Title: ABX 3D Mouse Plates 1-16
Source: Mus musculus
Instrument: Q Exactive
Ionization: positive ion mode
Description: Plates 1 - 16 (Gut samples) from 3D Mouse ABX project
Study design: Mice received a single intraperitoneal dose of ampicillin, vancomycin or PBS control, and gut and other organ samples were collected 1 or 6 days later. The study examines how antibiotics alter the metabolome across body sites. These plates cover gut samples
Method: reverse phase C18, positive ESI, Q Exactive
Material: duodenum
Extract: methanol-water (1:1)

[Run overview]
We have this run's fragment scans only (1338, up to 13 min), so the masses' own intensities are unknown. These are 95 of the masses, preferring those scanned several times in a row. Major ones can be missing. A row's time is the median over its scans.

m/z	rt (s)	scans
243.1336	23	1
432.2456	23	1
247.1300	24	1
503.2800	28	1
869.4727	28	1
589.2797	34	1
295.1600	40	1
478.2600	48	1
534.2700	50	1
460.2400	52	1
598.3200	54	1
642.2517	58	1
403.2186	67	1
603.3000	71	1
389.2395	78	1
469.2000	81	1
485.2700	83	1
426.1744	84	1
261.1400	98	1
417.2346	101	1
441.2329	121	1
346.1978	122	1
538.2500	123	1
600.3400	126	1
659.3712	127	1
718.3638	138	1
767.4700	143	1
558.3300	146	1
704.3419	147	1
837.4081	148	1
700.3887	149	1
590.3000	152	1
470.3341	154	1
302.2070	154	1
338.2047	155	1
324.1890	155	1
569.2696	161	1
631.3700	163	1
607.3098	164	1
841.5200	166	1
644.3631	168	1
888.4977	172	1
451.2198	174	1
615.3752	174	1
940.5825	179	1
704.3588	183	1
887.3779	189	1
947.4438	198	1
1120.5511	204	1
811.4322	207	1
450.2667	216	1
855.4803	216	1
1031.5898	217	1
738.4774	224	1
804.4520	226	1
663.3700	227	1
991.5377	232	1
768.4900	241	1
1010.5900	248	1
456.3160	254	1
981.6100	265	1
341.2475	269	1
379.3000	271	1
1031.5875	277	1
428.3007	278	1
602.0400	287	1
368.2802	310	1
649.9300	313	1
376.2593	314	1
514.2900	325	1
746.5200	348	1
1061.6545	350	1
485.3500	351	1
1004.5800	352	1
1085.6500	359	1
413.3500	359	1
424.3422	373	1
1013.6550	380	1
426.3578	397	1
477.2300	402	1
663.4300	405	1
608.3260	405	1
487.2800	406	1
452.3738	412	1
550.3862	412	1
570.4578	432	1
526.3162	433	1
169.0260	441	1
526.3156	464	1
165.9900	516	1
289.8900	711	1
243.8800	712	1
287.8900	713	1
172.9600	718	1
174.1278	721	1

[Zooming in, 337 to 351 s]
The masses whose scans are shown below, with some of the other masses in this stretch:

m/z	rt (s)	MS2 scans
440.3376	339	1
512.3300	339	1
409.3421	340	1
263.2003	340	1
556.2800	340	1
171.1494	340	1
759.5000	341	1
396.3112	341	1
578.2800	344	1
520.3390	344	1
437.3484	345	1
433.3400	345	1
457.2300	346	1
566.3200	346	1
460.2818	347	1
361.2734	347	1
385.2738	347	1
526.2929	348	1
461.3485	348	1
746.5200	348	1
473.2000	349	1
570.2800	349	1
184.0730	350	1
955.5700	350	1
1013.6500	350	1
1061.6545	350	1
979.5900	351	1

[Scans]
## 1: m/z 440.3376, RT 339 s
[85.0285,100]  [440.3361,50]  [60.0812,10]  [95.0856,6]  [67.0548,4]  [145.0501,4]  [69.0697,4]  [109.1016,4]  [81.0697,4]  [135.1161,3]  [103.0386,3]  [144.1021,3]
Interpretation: [M+H]+ of CAR 18:2;O, C25H45NO5 (rule-based lipid annotation). The places of the oxygens and of any double bond are not determined.
Peak formulas, by exact mass: 60.0812 C3H10N+; 67.0548 C5H7+; 85.0285 C4H5O2+; 95.0856 C7H11+; 440.3361 C25H46NO5+ (precursor)

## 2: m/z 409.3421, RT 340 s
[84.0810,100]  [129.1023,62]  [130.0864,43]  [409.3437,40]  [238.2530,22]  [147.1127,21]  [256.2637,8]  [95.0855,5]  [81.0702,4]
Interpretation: Likely formula C24H44N2O3 ([M+H]+, ion C24H45N2O3+). Class: Carboxylic acids and derivatives.
Peak formulas, by exact mass: 81.0702 C6H9+; 84.0810 C5H10N+; 95.0855 C7H11+; 130.0864 C6H12NO2+; 147.1127 C6H15N2O2+; 238.2530 C16H32N+; 256.2637 C16H34NO+; 409.3437 C24H45N2O3+ (precursor)

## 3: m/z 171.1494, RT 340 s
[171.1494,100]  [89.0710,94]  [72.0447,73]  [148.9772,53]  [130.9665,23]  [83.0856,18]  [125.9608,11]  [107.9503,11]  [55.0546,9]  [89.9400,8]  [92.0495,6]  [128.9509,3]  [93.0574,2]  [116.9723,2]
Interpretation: Tentatively 3-Cyclohexyl-1,1-dimethylurea, CN(C)C(=O)NC1CCCCC1 or a related isomer (C9H18N2O, [M+H]+).
Possible structures for C9H18N2O [M+H]+ (probability): 3-Cyclohexyl-1,1-dimethylurea, CN(C)C(=O)NC1CCCCC1 (0.35); not listed (0.65)
Peak formulas, by exact mass: 55.0546 C4H7+; 72.0447 C3H6NO+; 83.0856 C6H11+; 89.0710 C3H9N2O+; 92.0495 C6H6N+; 171.1494 C9H19N2O+ (precursor)

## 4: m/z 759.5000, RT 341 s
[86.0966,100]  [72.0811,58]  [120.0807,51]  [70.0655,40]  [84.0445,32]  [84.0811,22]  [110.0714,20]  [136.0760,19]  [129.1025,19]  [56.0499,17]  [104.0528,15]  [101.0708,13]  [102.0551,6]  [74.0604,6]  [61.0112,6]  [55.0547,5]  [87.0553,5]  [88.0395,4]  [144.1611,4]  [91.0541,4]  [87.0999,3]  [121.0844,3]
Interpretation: Tentative formulas, best first: C39H71N2O12+, score 0.17. Low-mass fragments fit 136.0760 C8H10NO+, 120.0807 C8H10N+, 110.0714 C5H8N3+, 102.0551 C4H8NO2+, 101.0708 C4H9N2O+, 86.0966 C5H12N+, 84.0811 C5H10N+, 84.0445 C4H6NO+, 74.0604 C3H8NO+, 72.0811 C4H10N+, 70.0655 C4H8N+, 56.0499 C3H6N+. Often a marker: 136.0760 (tyrosine immonium), 120.0807 (phenylalanine immonium), 110.0714 (histidine immonium); isomers are possible.

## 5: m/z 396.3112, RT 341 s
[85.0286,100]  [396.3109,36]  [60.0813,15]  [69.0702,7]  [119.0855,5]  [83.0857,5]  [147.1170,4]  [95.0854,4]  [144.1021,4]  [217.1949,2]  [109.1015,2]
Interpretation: Composition C23H42NO4+; not identified further.
Peak formulas, by exact mass: 60.0813 C3H10N+; 69.0702 C5H9+; 83.0857 C6H11+; 85.0286 C4H5O2+; 119.0855 C9H11+; 147.1170 C11H15+; 396.3109 C23H42NO4+ (precursor)

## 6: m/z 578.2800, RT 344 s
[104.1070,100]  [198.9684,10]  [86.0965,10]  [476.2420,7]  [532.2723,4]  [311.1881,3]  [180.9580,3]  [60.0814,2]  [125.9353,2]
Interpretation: Low-mass fragments fit 104.1070 C5H14NO+, 86.0965 C5H12N+. Often a marker: 104.1070 (choline); isomers are possible.

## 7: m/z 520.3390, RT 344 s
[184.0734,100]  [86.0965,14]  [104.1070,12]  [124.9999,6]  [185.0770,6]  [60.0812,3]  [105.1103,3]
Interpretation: Lipid: LPC 18:2 (C26H50NO7P, [M+H]+).
Peak formulas, by exact mass: 86.0965 C5H12N+; 104.1070 C5H14NO+; 124.9999 C2H6O4P+; 184.0734 C5H15NO4P+

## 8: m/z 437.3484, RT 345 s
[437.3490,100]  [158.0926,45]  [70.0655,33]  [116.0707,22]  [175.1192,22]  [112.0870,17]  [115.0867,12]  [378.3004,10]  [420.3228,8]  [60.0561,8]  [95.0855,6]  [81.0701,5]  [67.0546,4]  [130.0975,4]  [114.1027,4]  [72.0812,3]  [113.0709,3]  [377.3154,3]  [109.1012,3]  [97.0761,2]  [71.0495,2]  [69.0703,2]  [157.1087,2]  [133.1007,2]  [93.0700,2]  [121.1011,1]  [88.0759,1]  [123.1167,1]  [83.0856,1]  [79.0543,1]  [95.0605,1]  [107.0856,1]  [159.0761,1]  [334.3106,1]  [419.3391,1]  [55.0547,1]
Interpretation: Likely formula C24H44N4O3 ([M+H]+, ion C24H45N4O3+).
Peak formulas, by exact mass: 67.0546 C5H7+; 69.0703 C5H9+; 70.0655 C4H8N+; 71.0495 C4H7O+; 72.0812 C4H10N+; 81.0701 C6H9+; 95.0855 C7H11+; 97.0761 C5H9N2+; 109.1012 C8H13+; 112.0870 C5H10N3+; 113.0709 C5H9N2O+; 114.1027 C5H12N3+; 115.0867 C5H11N2O+; 116.0707 C5H10NO2+; 130.0975 C5H12N3O+; 157.1087 C6H13N4O+; 158.0926 C6H12N3O2+; 175.1192 C6H15N4O2+; 377.3154 C23H41N2O2+; 378.3004 C23H40NO3+; 420.3228 C24H42N3O3+; 437.3490 C24H45N4O3+ (precursor)

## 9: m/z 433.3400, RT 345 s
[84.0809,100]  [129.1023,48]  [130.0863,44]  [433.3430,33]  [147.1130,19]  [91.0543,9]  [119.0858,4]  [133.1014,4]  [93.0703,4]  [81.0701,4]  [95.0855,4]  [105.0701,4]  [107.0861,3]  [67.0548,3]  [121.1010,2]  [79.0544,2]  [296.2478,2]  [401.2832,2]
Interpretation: Lipid FA 20:4 amide of lysine (C26H44N2O3, [M+H]+); chains and positions are not fixed.
Peak formulas, by exact mass: 84.0809 C5H10N+; 91.0543 C7H7+; 119.0858 C9H11+; 130.0863 C6H12NO2+; 133.1014 C10H13+; 147.1130 C6H15N2O2+; 433.3430 C26H45N2O3+ (precursor)

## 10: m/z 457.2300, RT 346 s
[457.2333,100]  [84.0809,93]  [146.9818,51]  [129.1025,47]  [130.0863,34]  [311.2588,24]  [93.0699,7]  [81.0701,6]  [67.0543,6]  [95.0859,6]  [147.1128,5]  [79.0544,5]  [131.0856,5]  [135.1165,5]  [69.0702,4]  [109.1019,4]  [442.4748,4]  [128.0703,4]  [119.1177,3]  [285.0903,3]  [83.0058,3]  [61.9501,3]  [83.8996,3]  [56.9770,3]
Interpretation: Low-mass fragments fit 147.1128 C6H15N2O2+, 135.1165 C10H15+, 131.0856 C10H11+, 130.0863 C6H12NO2+, 95.0859 C7H11+, 93.0699 C7H9+, 84.0809 C5H10N+, 81.0701 C6H9+, 79.0544 C6H7+, 67.0543 C5H7+. Often a marker: 84.0809 (lysine or pipecolate immonium); isomers are possible.

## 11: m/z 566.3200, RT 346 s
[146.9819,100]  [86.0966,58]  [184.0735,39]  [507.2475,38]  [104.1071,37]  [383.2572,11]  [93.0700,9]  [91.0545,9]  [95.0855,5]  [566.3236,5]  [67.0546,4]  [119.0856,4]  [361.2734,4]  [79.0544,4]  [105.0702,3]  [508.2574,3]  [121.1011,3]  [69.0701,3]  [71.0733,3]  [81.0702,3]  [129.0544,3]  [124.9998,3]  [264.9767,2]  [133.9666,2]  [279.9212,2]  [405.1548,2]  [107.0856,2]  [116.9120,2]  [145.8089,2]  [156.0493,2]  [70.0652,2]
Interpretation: Likely formula C28H50NO7P ([M+Na]+, ion C28H50NNaO7P+).
Peak formulas, by exact mass: 67.0546 C5H7+; 86.0966 C5H12N+; 91.0545 C7H7+; 93.0700 C7H9+; 95.0855 C7H11+; 104.1071 C5H14NO+; 119.0856 C9H11+; 146.9819 C2H5NaO4P+; 507.2475 C25H41NaO7P+; 566.3236 C28H50NNaO7P+ (precursor)

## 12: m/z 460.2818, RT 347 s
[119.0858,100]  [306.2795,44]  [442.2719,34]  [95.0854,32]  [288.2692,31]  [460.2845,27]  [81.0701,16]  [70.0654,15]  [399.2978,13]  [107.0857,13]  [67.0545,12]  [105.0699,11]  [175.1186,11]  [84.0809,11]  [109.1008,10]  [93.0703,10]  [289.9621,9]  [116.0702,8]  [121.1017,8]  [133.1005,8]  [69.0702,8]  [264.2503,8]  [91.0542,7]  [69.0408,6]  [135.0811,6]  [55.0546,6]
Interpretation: Probably LPE O-18:4, C23H42NO6P, as [M+H]+.
Peak formulas, by exact mass: 55.0546 C4H7+; 67.0545 C5H7+; 69.0702 C5H9+; 70.0654 C4H8N+; 81.0701 C6H9+; 84.0809 C5H10N+; 91.0542 C7H7+; 93.0703 C7H9+; 95.0854 C7H11+; 105.0699 C8H9+; 107.0857 C8H11+; 109.1008 C8H13+; 116.0702 C5H10NO2+; 119.0858 C9H11+; 121.1017 C9H13+; 133.1005 C10H13+; 135.0811 C9H11O+; 288.2692 C20H34N+; 306.2795 C20H36NO+; 442.2719 C23H41NO5P+; 460.2845 C23H43NO6P+ (precursor)

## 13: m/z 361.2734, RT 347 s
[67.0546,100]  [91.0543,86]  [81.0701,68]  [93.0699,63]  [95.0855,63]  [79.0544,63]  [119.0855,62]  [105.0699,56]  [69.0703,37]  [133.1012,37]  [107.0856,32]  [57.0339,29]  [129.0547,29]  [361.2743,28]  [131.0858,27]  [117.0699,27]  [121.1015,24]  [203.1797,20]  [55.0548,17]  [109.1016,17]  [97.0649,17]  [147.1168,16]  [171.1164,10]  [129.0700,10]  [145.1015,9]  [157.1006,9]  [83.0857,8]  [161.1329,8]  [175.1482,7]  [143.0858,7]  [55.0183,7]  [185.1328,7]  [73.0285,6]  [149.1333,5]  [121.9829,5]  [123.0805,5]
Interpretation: Composition C23H37O3+; not identified further.
Peak formulas, by exact mass: 55.0183 C3H3O+; 55.0548 C4H7+; 57.0339 C3H5O+; 67.0546 C5H7+; 69.0703 C5H9+; 73.0285 C3H5O2+; 79.0544 C6H7+; 81.0701 C6H9+; 83.0857 C6H11+; 91.0543 C7H7+; 93.0699 C7H9+; 95.0855 C7H11+; 97.0649 C6H9O+; 105.0699 C8H9+; 107.0856 C8H11+; 109.1016 C8H13+; 117.0699 C9H9+; 119.0855 C9H11+; 121.1015 C9H13+; 123.0805 C8H11O+; 129.0547 C6H9O3+; 129.0700 C10H9+; 131.0858 C10H11+; 133.1012 C10H13+; 143.0858 C11H11+; 145.1015 C11H13+; 147.1168 C11H15+; 149.1333 C11H17+; 157.1006 C12H13+; 161.1329 C12H17+; 171.1164 C13H15+; 175.1482 C13H19+; 185.1328 C14H17+; 203.1797 C15H23+; 361.2743 C23H37O3+ (precursor)

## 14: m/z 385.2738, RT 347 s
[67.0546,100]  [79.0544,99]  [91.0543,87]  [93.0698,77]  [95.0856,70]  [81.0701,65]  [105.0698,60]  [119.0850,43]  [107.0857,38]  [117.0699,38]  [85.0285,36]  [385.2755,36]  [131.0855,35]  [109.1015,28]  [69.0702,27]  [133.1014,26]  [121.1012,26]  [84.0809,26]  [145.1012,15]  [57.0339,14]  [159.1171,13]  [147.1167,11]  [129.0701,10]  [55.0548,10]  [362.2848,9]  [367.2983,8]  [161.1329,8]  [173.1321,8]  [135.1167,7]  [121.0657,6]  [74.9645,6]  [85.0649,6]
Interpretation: Formula only (level 4): ion C25H37O3+; adduct uncertain.
Peak formulas, by exact mass: 55.0548 C4H7+; 57.0339 C3H5O+; 67.0546 C5H7+; 69.0702 C5H9+; 79.0544 C6H7+; 81.0701 C6H9+; 85.0285 C4H5O2+; 85.0649 C5H9O+; 91.0543 C7H7+; 93.0698 C7H9+; 95.0856 C7H11+; 105.0698 C8H9+; 107.0857 C8H11+; 109.1015 C8H13+; 117.0699 C9H9+; 119.0850 C9H11+; 121.0657 C8H9O+; 121.1012 C9H13+; 129.0701 C10H9+; 131.0855 C10H11+; 133.1014 C10H13+; 135.1167 C10H15+; 145.1012 C11H13+; 147.1167 C11H15+; 159.1171 C12H15+; 161.1329 C12H17+; 173.1321 C13H17+; 385.2755 C25H37O3+ (precursor)

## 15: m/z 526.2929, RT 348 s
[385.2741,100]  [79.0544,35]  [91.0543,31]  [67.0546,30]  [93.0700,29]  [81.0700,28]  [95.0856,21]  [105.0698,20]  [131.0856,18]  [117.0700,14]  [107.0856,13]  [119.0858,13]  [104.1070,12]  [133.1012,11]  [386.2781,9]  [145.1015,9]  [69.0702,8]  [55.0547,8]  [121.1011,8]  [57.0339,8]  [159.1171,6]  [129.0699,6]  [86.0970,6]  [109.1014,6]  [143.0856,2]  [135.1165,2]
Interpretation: [M+H]+ of LPE 22:6, C27H44NO7P (rule-based lipid annotation). Double-bond position and branching are not determined.
Peak formulas, by exact mass: 55.0547 C4H7+; 57.0339 C3H5O+; 67.0546 C5H7+; 69.0702 C5H9+; 79.0544 C6H7+; 81.0700 C6H9+; 91.0543 C7H7+; 93.0700 C7H9+; 95.0856 C7H11+; 105.0698 C8H9+; 107.0856 C8H11+; 109.1014 C8H13+; 117.0700 C9H9+; 119.0858 C9H11+; 121.1011 C9H13+; 129.0699 C10H9+; 131.0856 C10H11+; 133.1012 C10H13+; 145.1015 C11H13+; 159.1171 C12H15+; 385.2741 C25H37O3+

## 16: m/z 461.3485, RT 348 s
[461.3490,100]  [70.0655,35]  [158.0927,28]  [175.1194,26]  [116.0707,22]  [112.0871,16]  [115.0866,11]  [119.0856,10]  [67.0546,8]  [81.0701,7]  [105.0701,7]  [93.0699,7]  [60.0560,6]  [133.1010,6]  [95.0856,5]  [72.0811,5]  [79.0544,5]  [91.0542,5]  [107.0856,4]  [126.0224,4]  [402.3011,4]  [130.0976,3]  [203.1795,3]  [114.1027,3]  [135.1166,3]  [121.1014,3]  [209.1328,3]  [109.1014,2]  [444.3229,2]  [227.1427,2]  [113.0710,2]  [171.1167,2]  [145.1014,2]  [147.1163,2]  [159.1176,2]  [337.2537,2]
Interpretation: Probably FA 20:4 amide of arginine, C26H44N4O3, as [M+H]+.
Peak formulas, by exact mass: 67.0546 C5H7+; 70.0655 C4H8N+; 72.0811 C4H10N+; 79.0544 C6H7+; 81.0701 C6H9+; 91.0542 C7H7+; 93.0699 C7H9+; 95.0856 C7H11+; 105.0701 C8H9+; 107.0856 C8H11+; 109.1014 C8H13+; 112.0871 C5H10N3+; 113.0710 C5H9N2O+; 114.1027 C5H12N3+; 115.0866 C5H11N2O+; 116.0707 C5H10NO2+; 119.0856 C9H11+; 121.1014 C9H13+; 130.0976 C5H12N3O+; 133.1010 C10H13+; 135.1166 C10H15+; 145.1014 C11H13+; 147.1163 C11H15+; 158.0927 C6H12N3O2+; 159.1176 C12H15+; 171.1167 C13H15+; 175.1194 C6H15N4O2+; 203.1795 C15H23+; 209.1328 C16H17+; 227.1427 C16H19O+; 337.2537 C24H33O+; 402.3011 C25H40NO3+; 444.3229 C26H42N3O3+; 461.3490 C26H45N4O3+ (precursor)

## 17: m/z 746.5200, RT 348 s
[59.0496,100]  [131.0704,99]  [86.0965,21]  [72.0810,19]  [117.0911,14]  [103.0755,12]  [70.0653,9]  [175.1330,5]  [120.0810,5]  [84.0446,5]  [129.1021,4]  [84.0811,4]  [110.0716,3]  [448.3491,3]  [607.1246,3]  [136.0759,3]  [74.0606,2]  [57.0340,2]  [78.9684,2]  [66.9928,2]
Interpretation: Tentative formulas, best first: C43H72NO9+, score 0.81. Top candidate: [M+H]+ of C43H71NO9. If C43H72NO9+: fragments: 175.1330 C9H19O3+, 131.0704 C6H11O3+, 120.0810 C8H10N+, 117.0911 C6H13O2+, 103.0755 C5H11O2+, 86.0965 C5H12N+, 84.0446 C4H6NO+, 72.0810 C4H10N+, 70.0653 C4H8N+, 59.0496 C3H7O+.

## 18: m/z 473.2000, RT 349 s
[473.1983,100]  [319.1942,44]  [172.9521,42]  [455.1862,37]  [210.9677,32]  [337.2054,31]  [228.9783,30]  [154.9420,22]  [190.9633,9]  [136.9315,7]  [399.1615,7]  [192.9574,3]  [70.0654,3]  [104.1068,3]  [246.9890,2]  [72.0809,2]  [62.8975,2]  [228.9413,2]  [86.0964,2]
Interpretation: Low-mass fragments fit 104.1068 C5H14NO+, 70.0654 C4H8N+.

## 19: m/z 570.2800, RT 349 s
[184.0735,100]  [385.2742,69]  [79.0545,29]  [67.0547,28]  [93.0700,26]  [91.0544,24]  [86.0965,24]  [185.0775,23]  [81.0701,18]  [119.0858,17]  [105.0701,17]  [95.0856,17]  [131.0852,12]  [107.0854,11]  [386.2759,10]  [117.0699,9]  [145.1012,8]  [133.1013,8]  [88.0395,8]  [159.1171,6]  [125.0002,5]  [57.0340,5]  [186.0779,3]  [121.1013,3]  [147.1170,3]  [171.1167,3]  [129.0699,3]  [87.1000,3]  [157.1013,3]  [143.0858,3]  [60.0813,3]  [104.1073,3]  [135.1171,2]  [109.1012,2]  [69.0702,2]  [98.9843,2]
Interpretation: Tentatively the lipid LPS 22:6 (C28H44NO9P, [M+H]+). This scan alone may not settle the call.
Peak formulas, by exact mass: 57.0340 C3H5O+; 67.0547 C5H7+; 79.0545 C6H7+; 81.0701 C6H9+; 86.0965 C5H12N+; 88.0395 C3H6NO2+; 91.0544 C7H7+; 93.0700 C7H9+; 95.0856 C7H11+; 105.0701 C8H9+; 107.0854 C8H11+; 117.0699 C9H9+; 119.0858 C9H11+; 125.0002 C2H6O4P+; 131.0852 C10H11+; 133.1013 C10H13+; 145.1012 C11H13+; 159.1171 C12H15+; 184.0735 C5H15NO4P+; 385.2742 C25H37O3+

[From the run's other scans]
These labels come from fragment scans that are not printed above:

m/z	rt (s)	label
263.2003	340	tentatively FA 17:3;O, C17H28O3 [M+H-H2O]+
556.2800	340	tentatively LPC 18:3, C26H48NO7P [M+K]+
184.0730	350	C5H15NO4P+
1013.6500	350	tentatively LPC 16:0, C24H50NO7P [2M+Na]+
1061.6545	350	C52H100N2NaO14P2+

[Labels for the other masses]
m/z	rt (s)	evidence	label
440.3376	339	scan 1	CAR 18:2;O, C25H45NO5 [M+H]+
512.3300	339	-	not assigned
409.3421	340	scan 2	probably C24H44N2O3 [M+H]+
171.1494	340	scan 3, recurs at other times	tentatively 3-Cyclohexyl-1,1-dimethylurea or an isomer, C9H18N2O [M+H]+ (perhaps background, or a peak's tail)
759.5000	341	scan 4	not assigned
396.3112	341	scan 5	C23H42NO4+
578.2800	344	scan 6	not assigned
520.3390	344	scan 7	LPC 18:2, C26H50NO7P [M+H]+
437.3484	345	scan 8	probably C24H44N4O3 [M+H]+
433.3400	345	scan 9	FA 20:4 amide of lysine, C26H44N2O3 [M+H]+
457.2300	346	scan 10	not assigned
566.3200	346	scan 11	probably C28H50NO7P [M+Na]+
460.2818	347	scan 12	likely LPE O-18:4, C23H42NO6P [M+H]+
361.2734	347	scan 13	C23H37O3+
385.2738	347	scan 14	C25H37O3+
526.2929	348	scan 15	LPE 22:6, C27H44NO7P [M+H]+
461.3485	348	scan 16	likely FA 20:4 amide of arginine, C26H44N4O3 [M+H]+
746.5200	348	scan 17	not assigned
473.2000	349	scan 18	not assigned
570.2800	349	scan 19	tentatively LPS 22:6, C28H44NO9P [M+H]+
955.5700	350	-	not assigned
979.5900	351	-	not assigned